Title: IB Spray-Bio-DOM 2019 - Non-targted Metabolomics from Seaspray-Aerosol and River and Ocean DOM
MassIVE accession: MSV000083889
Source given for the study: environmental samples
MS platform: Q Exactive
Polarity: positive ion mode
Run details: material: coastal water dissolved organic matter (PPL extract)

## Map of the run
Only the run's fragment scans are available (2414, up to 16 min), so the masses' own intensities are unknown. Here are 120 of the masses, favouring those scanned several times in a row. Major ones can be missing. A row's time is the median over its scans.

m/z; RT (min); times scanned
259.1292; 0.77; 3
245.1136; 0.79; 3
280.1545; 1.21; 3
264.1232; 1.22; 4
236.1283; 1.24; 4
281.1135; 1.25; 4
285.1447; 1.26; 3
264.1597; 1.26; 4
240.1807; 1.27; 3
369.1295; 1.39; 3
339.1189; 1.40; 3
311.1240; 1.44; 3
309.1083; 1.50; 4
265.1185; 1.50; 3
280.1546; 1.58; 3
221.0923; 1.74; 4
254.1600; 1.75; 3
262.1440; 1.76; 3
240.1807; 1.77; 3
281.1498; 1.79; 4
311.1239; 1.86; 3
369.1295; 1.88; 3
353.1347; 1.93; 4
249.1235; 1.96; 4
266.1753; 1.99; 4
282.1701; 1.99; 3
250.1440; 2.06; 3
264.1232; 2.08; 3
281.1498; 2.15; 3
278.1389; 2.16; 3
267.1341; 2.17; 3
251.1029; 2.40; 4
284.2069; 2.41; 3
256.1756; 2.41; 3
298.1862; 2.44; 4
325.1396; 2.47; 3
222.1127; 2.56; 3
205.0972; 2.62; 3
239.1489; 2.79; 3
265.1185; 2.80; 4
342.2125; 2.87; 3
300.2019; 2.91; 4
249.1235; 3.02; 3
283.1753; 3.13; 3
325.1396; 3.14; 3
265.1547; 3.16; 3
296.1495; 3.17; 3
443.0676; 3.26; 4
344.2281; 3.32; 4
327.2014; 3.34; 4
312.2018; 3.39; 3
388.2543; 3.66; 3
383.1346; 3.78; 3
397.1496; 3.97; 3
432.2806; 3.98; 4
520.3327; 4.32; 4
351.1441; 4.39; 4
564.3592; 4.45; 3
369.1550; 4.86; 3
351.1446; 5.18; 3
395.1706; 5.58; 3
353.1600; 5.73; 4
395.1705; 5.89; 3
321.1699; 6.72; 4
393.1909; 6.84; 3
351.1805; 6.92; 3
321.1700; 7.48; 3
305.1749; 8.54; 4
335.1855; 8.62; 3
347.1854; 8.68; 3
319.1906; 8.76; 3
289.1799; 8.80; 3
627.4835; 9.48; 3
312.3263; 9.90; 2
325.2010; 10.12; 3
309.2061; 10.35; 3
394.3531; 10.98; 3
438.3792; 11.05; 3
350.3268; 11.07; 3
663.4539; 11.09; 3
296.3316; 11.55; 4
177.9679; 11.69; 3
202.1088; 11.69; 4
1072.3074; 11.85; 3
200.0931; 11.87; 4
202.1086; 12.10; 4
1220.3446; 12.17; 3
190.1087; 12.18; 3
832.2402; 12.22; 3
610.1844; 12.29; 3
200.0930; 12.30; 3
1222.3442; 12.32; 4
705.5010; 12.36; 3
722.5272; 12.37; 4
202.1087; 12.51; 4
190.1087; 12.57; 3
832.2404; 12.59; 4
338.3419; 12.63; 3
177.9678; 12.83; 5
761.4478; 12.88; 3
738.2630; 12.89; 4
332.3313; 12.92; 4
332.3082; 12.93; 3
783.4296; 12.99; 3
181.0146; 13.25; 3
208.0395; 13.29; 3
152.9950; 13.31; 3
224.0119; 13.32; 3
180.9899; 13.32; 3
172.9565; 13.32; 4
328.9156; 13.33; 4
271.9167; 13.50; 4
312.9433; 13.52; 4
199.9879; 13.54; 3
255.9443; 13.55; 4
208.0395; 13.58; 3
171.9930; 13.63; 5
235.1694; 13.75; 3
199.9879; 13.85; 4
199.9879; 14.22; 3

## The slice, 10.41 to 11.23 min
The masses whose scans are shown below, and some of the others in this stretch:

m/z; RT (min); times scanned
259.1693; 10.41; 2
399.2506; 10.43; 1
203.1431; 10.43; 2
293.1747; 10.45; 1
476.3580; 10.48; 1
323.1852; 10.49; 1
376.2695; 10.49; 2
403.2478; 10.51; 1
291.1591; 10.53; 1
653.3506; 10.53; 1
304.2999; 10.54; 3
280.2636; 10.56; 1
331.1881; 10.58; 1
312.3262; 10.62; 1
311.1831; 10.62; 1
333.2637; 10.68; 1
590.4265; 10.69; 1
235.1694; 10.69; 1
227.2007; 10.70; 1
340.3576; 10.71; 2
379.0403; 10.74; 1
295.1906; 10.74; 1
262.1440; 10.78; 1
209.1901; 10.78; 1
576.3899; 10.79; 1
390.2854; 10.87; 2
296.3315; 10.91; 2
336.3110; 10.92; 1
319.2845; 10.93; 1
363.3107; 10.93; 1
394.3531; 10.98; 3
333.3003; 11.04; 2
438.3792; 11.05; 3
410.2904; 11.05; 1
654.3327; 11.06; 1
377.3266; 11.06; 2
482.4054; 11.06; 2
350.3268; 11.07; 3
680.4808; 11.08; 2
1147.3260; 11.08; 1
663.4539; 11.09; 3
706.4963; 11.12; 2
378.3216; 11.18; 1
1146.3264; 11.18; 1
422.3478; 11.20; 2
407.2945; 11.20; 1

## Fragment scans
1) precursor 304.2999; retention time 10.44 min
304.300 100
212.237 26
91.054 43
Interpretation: Benzododecinium, CCCCCCCCCCCC[N+](C)(C)Cc1ccccc1 or a close isomer (C21H38N, [M]+).
Assigned peaks:
  304.300 precursor
  212.237 C14H30N+ (C7H8 lost)
  91.054 C7H7+

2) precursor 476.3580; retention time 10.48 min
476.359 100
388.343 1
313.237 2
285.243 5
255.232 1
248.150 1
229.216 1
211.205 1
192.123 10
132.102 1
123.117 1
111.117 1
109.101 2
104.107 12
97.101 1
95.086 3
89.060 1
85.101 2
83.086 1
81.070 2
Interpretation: Best ion formula, uncertain: C25H50NO7+.
Ranked candidates for C25H49NO7 [M+H]+:
  CCCCCCCCCCCCCC(=O)OCC(O)COCC(OCC[N+](C)(C)C)C(=O)[O-] (in silico) (0.15)
  something else (0.85)
Assigned peaks:
  476.359 precursor
  388.343 C22H46NO4+ (C3H4O3 lost)
  313.237 C18H33O4+
  285.243 C17H33O3+
  255.232 C16H31O2+
  248.150 C11H22NO5+
  229.216 C14H29O2+
  211.205 C14H27O+
  192.123 C8H18NO4+
  132.102 C6H14NO2+
  123.117 C9H15+
  111.117 C8H15+
  109.101 C8H13+
  104.107 C5H14NO+
  97.101 C7H13+
  95.086 C7H11+
  85.101 C6H13+
  83.086 C6H11+
  81.070 C6H9+

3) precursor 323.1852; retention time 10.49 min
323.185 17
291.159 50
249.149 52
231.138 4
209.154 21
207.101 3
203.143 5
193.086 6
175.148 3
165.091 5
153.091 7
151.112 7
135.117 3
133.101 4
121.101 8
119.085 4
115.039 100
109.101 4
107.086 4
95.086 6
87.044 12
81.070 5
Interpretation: Ion C18H27O5+, likely [M+H]+ of C18H26O5; structure open.
Assigned peaks:
  323.185 precursor
  291.159 C17H23O4+ (CH4O lost)
  249.149 C15H21O3+ (C3H6O2 lost)
  209.154 C13H21O2+
  203.143 C14H19O+
  193.086 C11H13O3+
  165.091 C10H13O2+
  153.091 C9H13O2+
  151.112 C10H15O+
  121.101 C9H13+
  115.039 C5H7O3+
  109.101 C8H13+
  95.086 C7H11+
  87.044 C4H7O2+
  81.070 C6H9+

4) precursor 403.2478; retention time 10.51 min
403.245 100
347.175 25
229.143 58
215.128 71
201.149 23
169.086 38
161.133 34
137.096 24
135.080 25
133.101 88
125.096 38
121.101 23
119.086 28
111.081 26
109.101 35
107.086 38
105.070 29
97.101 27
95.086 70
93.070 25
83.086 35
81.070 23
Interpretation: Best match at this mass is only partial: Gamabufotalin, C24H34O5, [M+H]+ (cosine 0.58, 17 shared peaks). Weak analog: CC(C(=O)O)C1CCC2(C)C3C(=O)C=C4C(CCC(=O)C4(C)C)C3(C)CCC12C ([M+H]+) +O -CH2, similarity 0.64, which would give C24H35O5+. Candidate ion formulas, none certain: C24H35O5+, score 0.78. Top candidate: [M+H]+ of C24H34O5. Assuming C24H35O5+: fragments: 215.128 C11H19O4+, 201.149 C11H21O3+, 169.086 C9H13O3+, 161.133 C12H17+, 137.096 C9H13O+, 135.080 C9H11O+, 133.101 C10H13+, 125.096 C8H13O+, 121.101 C9H13+, 119.086 C9H11+, 111.081 C7H11O+, 109.101 C8H13+, 107.086 C8H11+, 105.070 C8H9+, 97.101 C7H13+, 95.086 C7H11+, 93.070 C7H9+, 83.086 C6H11+, 81.070 C6H9+.

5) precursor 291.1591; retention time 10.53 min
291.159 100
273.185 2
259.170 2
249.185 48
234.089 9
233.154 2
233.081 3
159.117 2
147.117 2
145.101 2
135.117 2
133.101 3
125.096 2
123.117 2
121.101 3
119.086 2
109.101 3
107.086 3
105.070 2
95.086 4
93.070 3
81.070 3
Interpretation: Ion C17H23O4+, likely [M+H]+ of C17H22O4; structure open.

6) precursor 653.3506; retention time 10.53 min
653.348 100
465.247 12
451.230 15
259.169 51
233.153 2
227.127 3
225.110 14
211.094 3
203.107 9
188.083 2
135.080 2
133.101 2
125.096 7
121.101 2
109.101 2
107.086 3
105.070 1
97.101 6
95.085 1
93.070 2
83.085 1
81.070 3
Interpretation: Ion C32H54NaO12+, likely [M+Na]+ of C32H54O12; structure open. A better scan would help confirm this.
Assigned peaks:
  653.348 precursor
  465.247 C23H38NaO8+
  451.230 C22H36NaO8+
  259.169 C17H23O2+
  225.110 C10H18NaO4+
  211.094 C9H16NaO4+
  203.107 C13H15O2+
  125.096 C8H13O+
  107.086 C8H11+
  97.101 C7H13+
  81.070 C6H9+

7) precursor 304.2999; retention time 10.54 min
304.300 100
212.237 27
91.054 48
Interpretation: Benzododecinium, CCCCCCCCCCCC[N+](C)(C)Cc1ccccc1 or a close isomer (C21H38N, [M]+).
Assigned peaks:
  304.300 precursor
  212.237 C14H30N+ (C7H8 lost)
  91.054 C7H7+

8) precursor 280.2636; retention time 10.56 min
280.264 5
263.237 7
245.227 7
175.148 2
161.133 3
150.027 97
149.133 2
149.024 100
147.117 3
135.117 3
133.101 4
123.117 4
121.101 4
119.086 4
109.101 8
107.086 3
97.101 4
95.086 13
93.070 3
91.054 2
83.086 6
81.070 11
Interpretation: Ion formula C18H34NO+; adduct and structure open. Some main peaks are unassigned, so the spectrum may be mixed.

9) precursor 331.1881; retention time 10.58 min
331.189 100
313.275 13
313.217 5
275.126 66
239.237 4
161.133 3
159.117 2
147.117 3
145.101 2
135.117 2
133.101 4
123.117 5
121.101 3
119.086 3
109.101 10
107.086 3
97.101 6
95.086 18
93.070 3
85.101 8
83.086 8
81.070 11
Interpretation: Best ion formula, uncertain: C18H28NaO4+.
Assigned peaks:
  331.189 precursor
  275.126 C14H20NaO4+ (C4H8 lost)
  161.133 C12H17+
  133.101 C10H13+
  123.117 C9H15+
  121.101 C9H13+
  119.086 C9H11+
  109.101 C8H13+
  107.086 C8H11+
  97.101 C7H13+
  95.086 C7H11+
  93.070 C7H9+
  85.101 C6H13+
  83.086 C6H11+
  81.070 C6H9+

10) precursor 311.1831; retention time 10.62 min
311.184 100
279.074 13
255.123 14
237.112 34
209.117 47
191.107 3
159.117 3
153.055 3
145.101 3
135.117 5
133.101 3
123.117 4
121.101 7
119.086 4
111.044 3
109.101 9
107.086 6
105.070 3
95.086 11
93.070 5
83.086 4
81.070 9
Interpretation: Best ion formula, uncertain: C15H28NaO5+. This ion alone may not settle the call.
Assigned peaks:
  311.184 precursor
  209.117 C12H17O3+
  191.107 C12H15O2+
  159.117 C12H15+
  153.055 C8H9O3+
  145.101 C11H13+
  135.117 C10H15+
  133.101 C10H13+
  123.117 C9H15+
  121.101 C9H13+
  119.086 C9H11+
  111.044 C6H7O2+
  109.101 C8H13+
  107.086 C8H11+
  105.070 C8H9+
  95.086 C7H11+
  93.070 C7H9+
  83.086 C6H11+
  81.070 C6H9+

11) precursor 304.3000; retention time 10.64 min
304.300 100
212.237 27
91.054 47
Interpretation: Benzododecinium, CCCCCCCCCCCC[N+](C)(C)Cc1ccccc1 or a close isomer (C21H38N, [M]+). Class: Benzene and substituted derivatives.
Assigned peaks:
  304.300 precursor
  212.237 C14H30N+ (C7H8 lost)
  91.054 C7H7+

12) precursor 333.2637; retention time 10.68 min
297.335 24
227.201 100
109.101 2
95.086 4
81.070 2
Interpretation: [M+H]+ of C18H36O5; a weak lead is 2-[2-(2-hydroxyethoxy)ethoxy]ethyl dodecanoate, CCCCCCCCCCCC(=O)OCCOCCOCCO or something close to it.
Assigned peaks:
  227.201 C14H27O2+

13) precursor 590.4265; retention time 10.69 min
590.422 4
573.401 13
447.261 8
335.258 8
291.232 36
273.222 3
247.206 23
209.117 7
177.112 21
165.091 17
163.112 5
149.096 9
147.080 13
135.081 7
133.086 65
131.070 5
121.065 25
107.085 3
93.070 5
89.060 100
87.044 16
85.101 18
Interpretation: [M+NH4]+ of C31H56O9; a weak lead is CCCCCCCCCc1ccc(OCCOCCOCCOCCOCCOCCOCCOCCO)cc1 or something close to it.
Ranked candidates for C31H56O9 [M+NH4]+:
  CCCCCCCCCc1ccc(OCCOCCOCCOCCOCCOCCOCCOCCO)cc1 (0.30)
  CCCCCCC(C)(C)c1ccc(OCCOCCOCCOCCOCCOCCOCCOCCO)cc1 (0.20)
  something else (0.50)
Assigned peaks:
  590.422 precursor
  573.401 C31H57O9+ (NH3 lost)
  291.232 C19H31O2+
  247.206 C17H27O+
  209.117 C12H17O3+
  165.091 C10H13O2+
  163.112 C11H15O+
  149.096 C10H13O+
  147.080 C10H11O+
  135.081 C9H11O+
  131.070 C6H11O3+
  121.065 C8H9O+
  93.070 C7H9+
  87.044 C4H7O2+
  85.101 C6H13+

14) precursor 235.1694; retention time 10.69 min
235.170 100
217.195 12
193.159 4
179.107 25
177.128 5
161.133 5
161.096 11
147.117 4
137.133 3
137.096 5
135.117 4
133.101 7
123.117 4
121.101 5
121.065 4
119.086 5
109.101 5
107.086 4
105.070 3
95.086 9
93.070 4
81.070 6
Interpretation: Ion C15H23O2+, likely [M+H]+ of C15H22O2; structure open.
Ranked candidates for C15H22O2 [M+H]+:
  Valerenic acid, CC(=CC1CCC(C)C2CCC(C)=C12)C(=O)O (0.12)
  something else (0.88)
Assigned peaks:
  235.170 precursor
  193.159 C13H21O+ (C2H2O lost)
  179.107 C11H15O2+ (C4H8 lost)
  177.128 C12H17O+ (C3H6O lost)
  161.133 C12H17+ (C3H6O2 lost)
  161.096 C11H13O+ (C4H10O lost)
  147.117 C11H15+ (C4H8O2 lost)
  137.133 C10H17+ (C5H6O2 lost)
  137.096 C9H13O+ (C6H10O lost)
  135.117 C10H15+
  133.101 C10H13+
  123.117 C9H15+
  121.101 C9H13+
  121.065 C8H9O+
  119.086 C9H11+
  109.101 C8H13+
  107.086 C8H11+
  105.070 C8H9+
  95.086 C7H11+
  93.070 C7H9+
  81.070 C6H9+

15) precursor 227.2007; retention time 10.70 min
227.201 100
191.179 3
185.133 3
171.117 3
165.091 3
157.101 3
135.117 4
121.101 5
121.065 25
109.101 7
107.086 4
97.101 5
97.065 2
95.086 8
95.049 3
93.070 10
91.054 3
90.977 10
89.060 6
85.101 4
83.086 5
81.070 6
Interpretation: Ion C14H27O2+, likely [M+H]+ of C14H26O2; structure open.
Ranked candidates for C14H26O2 [M+H]+:
  delta-Tetradecalactone, CCCCCCCCCC1CCCC(=O)O1 (0.05)
  something else (0.95)
Assigned peaks:
  227.201 precursor
  191.179 C14H23+ (2 H2O lost)
  121.101 C9H13+
  109.101 C8H13+
  107.086 C8H11+
  97.101 C7H13+
  97.065 C6H9O+
  95.086 C7H11+
  95.049 C6H7O+
  93.070 C7H9+
  91.054 C7H7+
  85.101 C6H13+
  83.086 C6H11+
  81.070 C6H9+

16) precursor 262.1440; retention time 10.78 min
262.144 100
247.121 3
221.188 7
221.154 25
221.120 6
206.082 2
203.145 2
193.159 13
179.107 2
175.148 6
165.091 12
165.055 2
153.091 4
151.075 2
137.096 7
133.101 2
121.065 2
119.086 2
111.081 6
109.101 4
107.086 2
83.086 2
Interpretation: Best ion formula, uncertain: C15H20NO3+. This ion alone may not settle the call.

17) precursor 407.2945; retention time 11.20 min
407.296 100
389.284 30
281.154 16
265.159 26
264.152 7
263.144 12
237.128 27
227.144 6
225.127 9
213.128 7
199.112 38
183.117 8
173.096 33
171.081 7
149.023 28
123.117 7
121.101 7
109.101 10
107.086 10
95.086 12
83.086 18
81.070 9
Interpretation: Ion formula C28H39O2+; adduct and structure open.
Assigned peaks:
  407.296 precursor
  389.284 C28H37O+ (H2O lost)
  281.154 C19H21O2+
  265.159 C19H21O+
  264.152 C19H20O+•
  263.144 C19H19O+
  237.128 C17H17O+
  227.144 C16H19O+
  225.127 C16H17O+
  213.128 C15H17O+
  199.112 C14H15O+
  183.117 C14H15+
  173.096 C12H13O+
  171.081 C12H11O+
  123.117 C9H15+
  121.101 C9H13+
  109.101 C8H13+
  107.086 C8H11+
  95.086 C7H11+
  83.086 C6H11+
  81.070 C6H9+

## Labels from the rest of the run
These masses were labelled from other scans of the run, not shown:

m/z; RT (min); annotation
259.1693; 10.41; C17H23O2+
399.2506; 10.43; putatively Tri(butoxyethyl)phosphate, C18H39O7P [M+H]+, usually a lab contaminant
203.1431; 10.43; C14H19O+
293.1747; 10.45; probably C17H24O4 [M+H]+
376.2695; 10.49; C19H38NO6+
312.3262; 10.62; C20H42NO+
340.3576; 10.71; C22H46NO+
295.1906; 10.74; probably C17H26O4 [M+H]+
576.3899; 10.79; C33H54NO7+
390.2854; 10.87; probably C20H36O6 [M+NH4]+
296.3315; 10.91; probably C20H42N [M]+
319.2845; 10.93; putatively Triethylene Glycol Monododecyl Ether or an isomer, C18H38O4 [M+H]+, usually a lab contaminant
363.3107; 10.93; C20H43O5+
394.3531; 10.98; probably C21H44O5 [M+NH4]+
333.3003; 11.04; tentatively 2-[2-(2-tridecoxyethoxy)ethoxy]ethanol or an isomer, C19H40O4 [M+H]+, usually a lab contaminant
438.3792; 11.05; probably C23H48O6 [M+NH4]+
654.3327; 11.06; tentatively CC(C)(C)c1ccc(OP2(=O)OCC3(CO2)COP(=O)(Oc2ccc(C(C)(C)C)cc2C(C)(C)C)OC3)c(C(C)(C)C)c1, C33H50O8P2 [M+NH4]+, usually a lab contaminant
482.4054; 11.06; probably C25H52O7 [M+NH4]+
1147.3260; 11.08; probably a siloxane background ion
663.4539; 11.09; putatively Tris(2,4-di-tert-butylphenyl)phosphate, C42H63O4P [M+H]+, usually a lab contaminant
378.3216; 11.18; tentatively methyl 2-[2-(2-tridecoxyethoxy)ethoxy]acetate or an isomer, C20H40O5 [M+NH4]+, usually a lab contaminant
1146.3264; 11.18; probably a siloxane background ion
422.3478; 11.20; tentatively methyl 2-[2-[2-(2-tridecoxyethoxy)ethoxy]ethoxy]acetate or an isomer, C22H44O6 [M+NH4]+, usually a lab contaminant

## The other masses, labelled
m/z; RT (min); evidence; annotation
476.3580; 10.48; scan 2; tentatively C25H50NO7+
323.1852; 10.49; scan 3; probably C18H26O5 [M+H]+
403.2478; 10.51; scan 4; unknown
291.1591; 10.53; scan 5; probably C17H22O4 [M+H]+
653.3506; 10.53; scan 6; probably C32H54O12 [M+Na]+
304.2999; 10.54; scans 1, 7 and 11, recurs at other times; Benzododecinium or an isomer, C21H38N [M]+, usually a lab contaminant (perhaps background, or a peak's tail)
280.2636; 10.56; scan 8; probably C18H34NO+ (the spectrum may be mixed)
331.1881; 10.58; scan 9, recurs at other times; tentatively C18H28NaO4+ (perhaps background, or a peak's tail)
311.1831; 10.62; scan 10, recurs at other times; tentatively C15H28NaO5+ (perhaps background, or a peak's tail)
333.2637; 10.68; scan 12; tentatively 2-[2-(2-hydroxyethoxy)ethoxy]ethyl dodecanoate or an isomer, C18H36O5 [M+H]+, usually a lab contaminant
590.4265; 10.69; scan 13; tentatively CCCCCCCCCc1ccc(OCCOCCOCCOCCOCCOCCOCCOCCO)cc1 or an isomer, C31H56O9 [M+NH4]+, usually a lab contaminant
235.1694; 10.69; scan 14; probably C15H22O2 [M+H]+
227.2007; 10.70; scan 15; probably C14H26O2 [M+H]+
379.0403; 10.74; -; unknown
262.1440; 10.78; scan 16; tentatively C15H20NO3+
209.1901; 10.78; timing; probably [M+H-H2O]+ of the molecule that gives 227.2007 (C14H26O2)
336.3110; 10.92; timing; probably [M+NH4]+ of the molecule that gives 319.2845 (putatively Triethylene Glycol Monododecyl Ether or an isomer), usually a lab contaminant
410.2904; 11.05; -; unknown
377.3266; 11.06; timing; probably [M+H]+ of the molecule that gives 394.3531 (C21H44O5)
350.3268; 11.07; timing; probably [M+NH4]+ of the molecule that gives 333.3003 (tentatively 2-[2-(2-tridecoxyethoxy)ethoxy]ethanol or an isomer), usually a lab contaminant
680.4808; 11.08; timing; probably [M+NH4]+ of the molecule that gives 663.4539 (putatively Tris(2,4-di-tert-butylphenyl)phosphate), usually a lab contaminant
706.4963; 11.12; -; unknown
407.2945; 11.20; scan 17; C28H39O2+

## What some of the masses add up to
- At 10.70 min, 2 masses probably come from one molecule, C14H26O2: 227.2007 [M+H]+ and 209.1901 [M+H-H2O]+.
- At 10.93 min, 2 masses probably come from one molecule, putatively Triethylene Glycol Monododecyl Ether or an isomer (C18H38O4), usually a lab contaminant: 319.2845 [M+H]+ and 336.3110 [M+NH4]+.
- At 10.98 min, 2 masses probably come from one molecule, C21H44O5: 394.3531 [M+NH4]+ and 377.3266 [M+H]+.
- At 11.04 min, 2 masses probably come from one molecule, tentatively 2-[2-(2-tridecoxyethoxy)ethoxy]ethanol or an isomer (C19H40O4), usually a lab contaminant: 333.3003 [M+H]+ and 350.3268 [M+NH4]+.
- At 11.09 min, 2 masses probably come from one molecule, putatively Tris(2,4-di-tert-butylphenyl)phosphate (C42H63O4P), usually a lab contaminant: 663.4539 [M+H]+ and 680.4808 [M+NH4]+.